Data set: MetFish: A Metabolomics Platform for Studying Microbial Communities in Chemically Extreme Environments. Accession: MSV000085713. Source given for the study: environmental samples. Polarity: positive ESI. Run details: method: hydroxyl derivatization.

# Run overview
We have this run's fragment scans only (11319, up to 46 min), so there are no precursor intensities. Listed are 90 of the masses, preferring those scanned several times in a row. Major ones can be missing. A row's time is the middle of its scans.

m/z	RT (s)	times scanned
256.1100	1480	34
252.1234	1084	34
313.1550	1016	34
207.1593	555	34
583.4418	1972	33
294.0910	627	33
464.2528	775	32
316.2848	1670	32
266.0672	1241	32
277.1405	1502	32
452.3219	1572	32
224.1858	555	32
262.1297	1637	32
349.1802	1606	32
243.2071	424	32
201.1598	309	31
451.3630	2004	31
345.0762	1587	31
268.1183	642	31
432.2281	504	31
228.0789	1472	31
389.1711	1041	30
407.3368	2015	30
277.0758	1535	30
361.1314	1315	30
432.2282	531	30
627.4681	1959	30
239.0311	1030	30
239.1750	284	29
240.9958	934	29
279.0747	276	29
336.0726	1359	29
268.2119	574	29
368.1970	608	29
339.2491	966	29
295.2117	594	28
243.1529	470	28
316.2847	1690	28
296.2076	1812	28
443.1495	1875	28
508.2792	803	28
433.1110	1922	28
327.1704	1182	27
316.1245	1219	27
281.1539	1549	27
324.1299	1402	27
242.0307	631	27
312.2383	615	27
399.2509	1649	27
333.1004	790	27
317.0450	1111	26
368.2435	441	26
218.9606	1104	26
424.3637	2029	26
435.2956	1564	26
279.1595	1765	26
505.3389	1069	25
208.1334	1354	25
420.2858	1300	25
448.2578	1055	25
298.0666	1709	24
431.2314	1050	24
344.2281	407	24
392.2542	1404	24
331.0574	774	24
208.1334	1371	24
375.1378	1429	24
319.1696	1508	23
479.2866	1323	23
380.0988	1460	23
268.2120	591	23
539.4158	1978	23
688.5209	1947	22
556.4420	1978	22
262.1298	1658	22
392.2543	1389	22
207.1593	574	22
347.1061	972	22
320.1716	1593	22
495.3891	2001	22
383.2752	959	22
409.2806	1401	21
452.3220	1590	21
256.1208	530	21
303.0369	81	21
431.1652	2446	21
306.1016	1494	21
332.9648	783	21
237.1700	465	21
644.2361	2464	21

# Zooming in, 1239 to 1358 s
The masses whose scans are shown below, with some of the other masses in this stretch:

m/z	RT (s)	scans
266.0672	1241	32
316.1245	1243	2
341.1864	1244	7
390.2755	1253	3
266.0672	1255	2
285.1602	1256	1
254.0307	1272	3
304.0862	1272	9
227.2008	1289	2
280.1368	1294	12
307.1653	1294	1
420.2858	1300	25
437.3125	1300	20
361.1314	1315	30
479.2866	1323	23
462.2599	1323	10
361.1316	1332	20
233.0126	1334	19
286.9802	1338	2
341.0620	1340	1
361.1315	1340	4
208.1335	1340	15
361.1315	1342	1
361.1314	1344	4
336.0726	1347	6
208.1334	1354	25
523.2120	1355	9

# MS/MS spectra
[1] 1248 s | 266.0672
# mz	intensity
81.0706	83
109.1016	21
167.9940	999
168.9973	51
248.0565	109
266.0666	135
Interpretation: [M+H]+ of C13H15NOS2; a weak lead is 2-(1,3-benzothiazol-2-ylsulfanyl)cyclohexan-1-ol, OC1CCCCC1Sc1nc2ccccc2s1 or something close to it.
Peaks: 266.0666 = C13H16NOS2+ precursor; 248.0565 = C13H14NS2+ (loss of H2O); 167.9940 = C7H6NS2+ (loss of C6H10O); 81.0706 = C6H9+
Candidates for C13H15NOS2 [M+H]+, with the chance of each: 2-(1,3-benzothiazol-2-ylsulfanyl)cyclohexan-1-ol, OC1CCCCC1Sc1nc2ccccc2s1: 0.40; none of these: 0.60

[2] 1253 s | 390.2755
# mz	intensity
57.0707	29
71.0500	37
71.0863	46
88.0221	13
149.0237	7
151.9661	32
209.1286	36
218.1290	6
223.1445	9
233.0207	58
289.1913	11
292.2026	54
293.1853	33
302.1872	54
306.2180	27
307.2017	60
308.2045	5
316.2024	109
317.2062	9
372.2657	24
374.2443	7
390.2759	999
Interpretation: Likely formula C22H35N3O3 ([M+H]+, ion C22H36N3O3+).
Peaks: 390.2759 = C22H36N3O3+ precursor; 374.2443 = C21H32N3O3+ (loss of CH4); 372.2657 = C22H34N3O2+ (loss of H2O); 316.2024 = C18H26N3O2+ (loss of C4H10O); 306.2180 = C17H28N3O2+ (loss of C5H8O); 302.1872 = C17H24N3O2+ (loss of C5H12O); 292.2026 = C16H26N3O2+ (loss of C6H10O); 289.1913 = C17H25N2O2+; 223.1445 = C12H19N2O2+; 218.1290 = C12H16N3O+; 209.1286 = C11H17N2O2+; 149.0237 = C8H5O3+; 71.0863 = C5H11+; 71.0500 = C4H7O+; 57.0707 = C4H9+
Candidates for C22H35N3O3 [M+H]+, with the chance of each: CCC(C)(C)C(=O)Nc1cc(NC(=O)C(C)(C)C)cc(NC(=O)C(C)(C)C)c1: 0.10; CC(C)(C)CC(=O)Nc1cc(NC(=O)C(C)(C)C)cc(NC(=O)C(C)(C)C)c1: 0.08; none of these: 0.82

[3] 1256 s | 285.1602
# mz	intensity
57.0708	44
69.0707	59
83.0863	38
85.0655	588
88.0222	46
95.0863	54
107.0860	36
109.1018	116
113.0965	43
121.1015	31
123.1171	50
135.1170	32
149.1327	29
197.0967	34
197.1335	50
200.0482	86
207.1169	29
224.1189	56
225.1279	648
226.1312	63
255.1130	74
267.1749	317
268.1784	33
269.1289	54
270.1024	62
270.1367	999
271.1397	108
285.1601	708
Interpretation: Ion formula probably C17H21N2O2+.
Peaks: 285.1601 = C17H21N2O2+ precursor; 270.1367 = C16H18N2O2+•; 269.1289 = C16H17N2O2+ (loss of CH4); 255.1130 = C15H15N2O2+ (loss of C2H6); 225.1279 = C16H17O+ (loss of CH4N2O); 197.1335 = C15H17+ (loss of C2H4N2O2); 123.1171 = C9H15+; 113.0965 = C7H13O+; 109.1018 = C8H13+; 95.0863 = C7H11+; 85.0655 = C5H9O+; 69.0707 = C5H9+; 57.0708 = C4H9+

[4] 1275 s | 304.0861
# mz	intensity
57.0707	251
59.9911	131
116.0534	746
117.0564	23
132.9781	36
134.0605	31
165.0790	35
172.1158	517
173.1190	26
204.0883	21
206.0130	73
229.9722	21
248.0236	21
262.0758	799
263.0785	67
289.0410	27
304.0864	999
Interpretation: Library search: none. Candidate ion formulas, none certain: C12H18NO6S+, score 0.35. Mass differences fit C2H2O to 262.0758. Fragments with one fitting formula: 57.0707 C4H9+.

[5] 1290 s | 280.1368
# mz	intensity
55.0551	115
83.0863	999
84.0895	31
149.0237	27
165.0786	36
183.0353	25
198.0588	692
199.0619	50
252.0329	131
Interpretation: Ion formula probably C15H22NO2S+.
Peaks: 198.0588 = C9H12NO2S+ (loss of C6H10); 83.0863 = C6H11+; 55.0551 = C4H7+

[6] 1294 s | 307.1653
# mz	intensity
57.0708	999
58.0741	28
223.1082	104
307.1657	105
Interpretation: Ion formula probably C16H23N2O4+.
Peaks: 307.1657 = C16H23N2O4+ precursor; 223.1082 = C11H15N2O3+ (loss of C5H8O); 57.0708 = C4H9+

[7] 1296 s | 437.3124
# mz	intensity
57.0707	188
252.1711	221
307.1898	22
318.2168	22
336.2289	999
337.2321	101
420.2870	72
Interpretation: Ion formula probably C23H41N4O4+. Another ion of the same compound would help confirm this.
Peaks: 420.2870 = C23H38N3O4+ (loss of NH3); 336.2289 = C18H30N3O3+; 252.1711 = C13H22N3O2+; 57.0707 = C4H9+

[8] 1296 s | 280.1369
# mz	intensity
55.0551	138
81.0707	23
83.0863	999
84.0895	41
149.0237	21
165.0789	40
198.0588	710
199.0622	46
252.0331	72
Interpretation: Ion formula probably C15H22NO2S+.
Peaks: 198.0588 = C9H12NO2S+ (loss of C6H10); 83.0863 = C6H11+; 55.0551 = C4H7+

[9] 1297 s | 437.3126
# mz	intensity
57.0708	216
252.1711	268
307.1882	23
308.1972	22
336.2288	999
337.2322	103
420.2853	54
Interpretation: Ion formula probably C23H41N4O4+. Another ion of the same compound would help confirm this.
Peaks: 336.2288 = C18H30N3O3+; 252.1711 = C13H22N3O2+; 57.0708 = C4H9+

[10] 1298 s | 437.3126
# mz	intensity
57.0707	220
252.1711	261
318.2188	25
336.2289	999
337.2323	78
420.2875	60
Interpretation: Ion formula probably C23H41N4O4+. Another ion of the same compound would help confirm this.
Peaks: 420.2875 = C23H38N3O4+ (loss of NH3); 336.2289 = C18H30N3O3+; 252.1711 = C13H22N3O2+; 57.0707 = C4H9+

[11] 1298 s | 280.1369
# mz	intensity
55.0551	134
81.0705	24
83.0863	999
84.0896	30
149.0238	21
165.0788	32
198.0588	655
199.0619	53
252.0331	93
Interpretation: Ion formula probably C15H22NO2S+.
Peaks: 198.0588 = C9H12NO2S+ (loss of C6H10); 83.0863 = C6H11+; 55.0551 = C4H7+

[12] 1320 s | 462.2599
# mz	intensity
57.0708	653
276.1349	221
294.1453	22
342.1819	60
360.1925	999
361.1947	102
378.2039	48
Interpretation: Ion formula probably C24H36N3O6+.
Peaks: 378.2039 = C19H28N3O5+ (loss of C5H8O); 360.1925 = C19H26N3O4+; 342.1819 = C19H24N3O3+; 276.1349 = C14H18N3O3+; 57.0708 = C4H9+

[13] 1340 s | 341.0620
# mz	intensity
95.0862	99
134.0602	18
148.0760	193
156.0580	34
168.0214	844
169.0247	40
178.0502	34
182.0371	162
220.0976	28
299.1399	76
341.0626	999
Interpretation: Ion formula probably C16H16Cl2FN2O+.
Peaks: 341.0626 = C16H16Cl2FN2O+ precursor; 182.0371 = C9H9ClNO+; 168.0214 = C8H7ClNO+; 156.0580 = C8H11ClN+; 148.0760 = C9H10NO+; 95.0862 = C7H11+

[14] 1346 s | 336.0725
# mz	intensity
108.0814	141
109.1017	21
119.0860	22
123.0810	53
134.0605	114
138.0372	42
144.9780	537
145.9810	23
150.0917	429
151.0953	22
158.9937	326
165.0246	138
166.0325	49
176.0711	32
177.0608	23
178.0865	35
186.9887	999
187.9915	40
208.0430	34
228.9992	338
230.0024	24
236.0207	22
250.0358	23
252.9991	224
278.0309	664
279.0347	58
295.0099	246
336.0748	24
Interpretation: Ion formula probably C16H18NO3S2+.
Peaks: 336.0748 = C16H18NO3S2+ precursor; 278.0309 = C13H12NO2S2+ (loss of C3H6O); 252.9991 = C11H9O3S2+ (loss of C5H9N); 228.9992 = C9H9O3S2+; 186.9887 = C7H7O2S2+; 166.0325 = C8H8NOS+; 165.0246 = C8H7NOS+•; 158.9937 = C6H7OS2+; 150.0917 = C9H12NO+; 144.9780 = C5H5OS2+; 138.0372 = C7H8NS+; 134.0605 = C8H8NO+; 123.0810 = C8H11O+; 108.0814 = C7H10N+

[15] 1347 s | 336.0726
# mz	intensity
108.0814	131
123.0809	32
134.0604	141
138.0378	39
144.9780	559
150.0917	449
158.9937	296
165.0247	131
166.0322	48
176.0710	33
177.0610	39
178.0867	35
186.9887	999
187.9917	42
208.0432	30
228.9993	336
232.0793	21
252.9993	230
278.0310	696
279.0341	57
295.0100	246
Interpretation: Ion formula probably C16H18NO3S2+.
Peaks: 278.0310 = C13H12NO2S2+ (loss of C3H6O); 252.9993 = C11H9O3S2+ (loss of C5H9N); 228.9993 = C9H9O3S2+; 186.9887 = C7H7O2S2+; 166.0322 = C8H8NOS+; 165.0247 = C8H7NOS+•; 158.9937 = C6H7OS2+; 150.0917 = C9H12NO+; 144.9780 = C5H5OS2+; 134.0604 = C8H8NO+; 108.0814 = C7H10N+

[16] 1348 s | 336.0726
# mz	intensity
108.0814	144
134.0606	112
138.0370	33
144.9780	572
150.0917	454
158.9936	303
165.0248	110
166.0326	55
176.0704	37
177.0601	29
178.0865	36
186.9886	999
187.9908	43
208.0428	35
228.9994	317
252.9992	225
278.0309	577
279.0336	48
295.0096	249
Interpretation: Ion formula probably C16H18NO3S2+.
Peaks: 278.0309 = C13H12NO2S2+ (loss of C3H6O); 252.9992 = C11H9O3S2+ (loss of C5H9N); 228.9994 = C9H9O3S2+; 186.9886 = C7H7O2S2+; 166.0326 = C8H8NOS+; 165.0248 = C8H7NOS+•; 158.9936 = C6H7OS2+; 150.0917 = C9H12NO+; 144.9780 = C5H5OS2+; 134.0606 = C8H8NO+; 108.0814 = C7H10N+

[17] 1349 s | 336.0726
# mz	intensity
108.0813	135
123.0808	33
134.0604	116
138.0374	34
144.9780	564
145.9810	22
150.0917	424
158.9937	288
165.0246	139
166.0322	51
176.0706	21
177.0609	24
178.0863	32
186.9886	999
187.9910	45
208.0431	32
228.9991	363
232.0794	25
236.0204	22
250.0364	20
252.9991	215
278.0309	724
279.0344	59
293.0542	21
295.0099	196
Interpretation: Ion formula probably C16H18NO3S2+.
Peaks: 278.0309 = C13H12NO2S2+ (loss of C3H6O); 252.9991 = C11H9O3S2+ (loss of C5H9N); 228.9991 = C9H9O3S2+; 186.9886 = C7H7O2S2+; 166.0322 = C8H8NOS+; 165.0246 = C8H7NOS+•; 158.9937 = C6H7OS2+; 150.0917 = C9H12NO+; 144.9780 = C5H5OS2+; 134.0604 = C8H8NO+; 108.0813 = C7H10N+

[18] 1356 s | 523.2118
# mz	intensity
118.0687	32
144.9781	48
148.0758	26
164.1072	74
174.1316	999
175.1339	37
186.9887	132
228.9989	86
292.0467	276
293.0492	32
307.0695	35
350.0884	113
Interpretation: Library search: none. Candidate ion formulas, none certain: C25H35N2O8S+, score 0.14.

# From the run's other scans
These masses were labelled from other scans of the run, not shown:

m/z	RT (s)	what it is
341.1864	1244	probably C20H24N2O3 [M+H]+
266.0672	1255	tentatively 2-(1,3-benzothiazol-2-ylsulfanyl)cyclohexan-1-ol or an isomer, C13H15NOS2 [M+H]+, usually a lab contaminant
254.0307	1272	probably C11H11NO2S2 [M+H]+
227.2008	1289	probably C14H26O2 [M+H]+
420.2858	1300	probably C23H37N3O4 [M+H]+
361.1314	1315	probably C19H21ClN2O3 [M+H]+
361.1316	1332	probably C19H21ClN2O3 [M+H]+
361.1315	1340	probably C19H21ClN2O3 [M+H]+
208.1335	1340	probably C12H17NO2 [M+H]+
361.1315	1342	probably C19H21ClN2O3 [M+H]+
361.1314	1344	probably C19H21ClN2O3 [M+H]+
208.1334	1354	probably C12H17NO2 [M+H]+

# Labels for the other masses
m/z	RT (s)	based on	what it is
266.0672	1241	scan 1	tentatively 2-(1,3-benzothiazol-2-ylsulfanyl)cyclohexan-1-ol or an isomer, C13H15NOS2 [M+H]+, usually a lab contaminant
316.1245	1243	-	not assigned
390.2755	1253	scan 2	probably C22H35N3O3 [M+H]+
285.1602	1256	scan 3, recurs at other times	tentatively C17H21N2O2+ (perhaps background, or a peak's tail)
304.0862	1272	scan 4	not assigned
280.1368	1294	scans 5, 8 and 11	tentatively C15H22NO2S+
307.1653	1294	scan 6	tentatively C16H23N2O4+
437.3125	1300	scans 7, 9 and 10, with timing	probably [M+NH4]+ of the molecule that gives 420.2858 (C23H37N3O4)
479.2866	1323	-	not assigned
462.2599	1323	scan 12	tentatively C24H36N3O6+
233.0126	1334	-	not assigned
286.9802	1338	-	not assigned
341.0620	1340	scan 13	tentatively C16H16Cl2FN2O+
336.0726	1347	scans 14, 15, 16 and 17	tentatively C16H18NO3S2+
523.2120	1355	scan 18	not assigned

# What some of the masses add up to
- At 1300 s, 2 masses probably come from one molecule, C23H37N3O4: 420.2858 [M+H]+ and 437.3125 [M+NH4]+.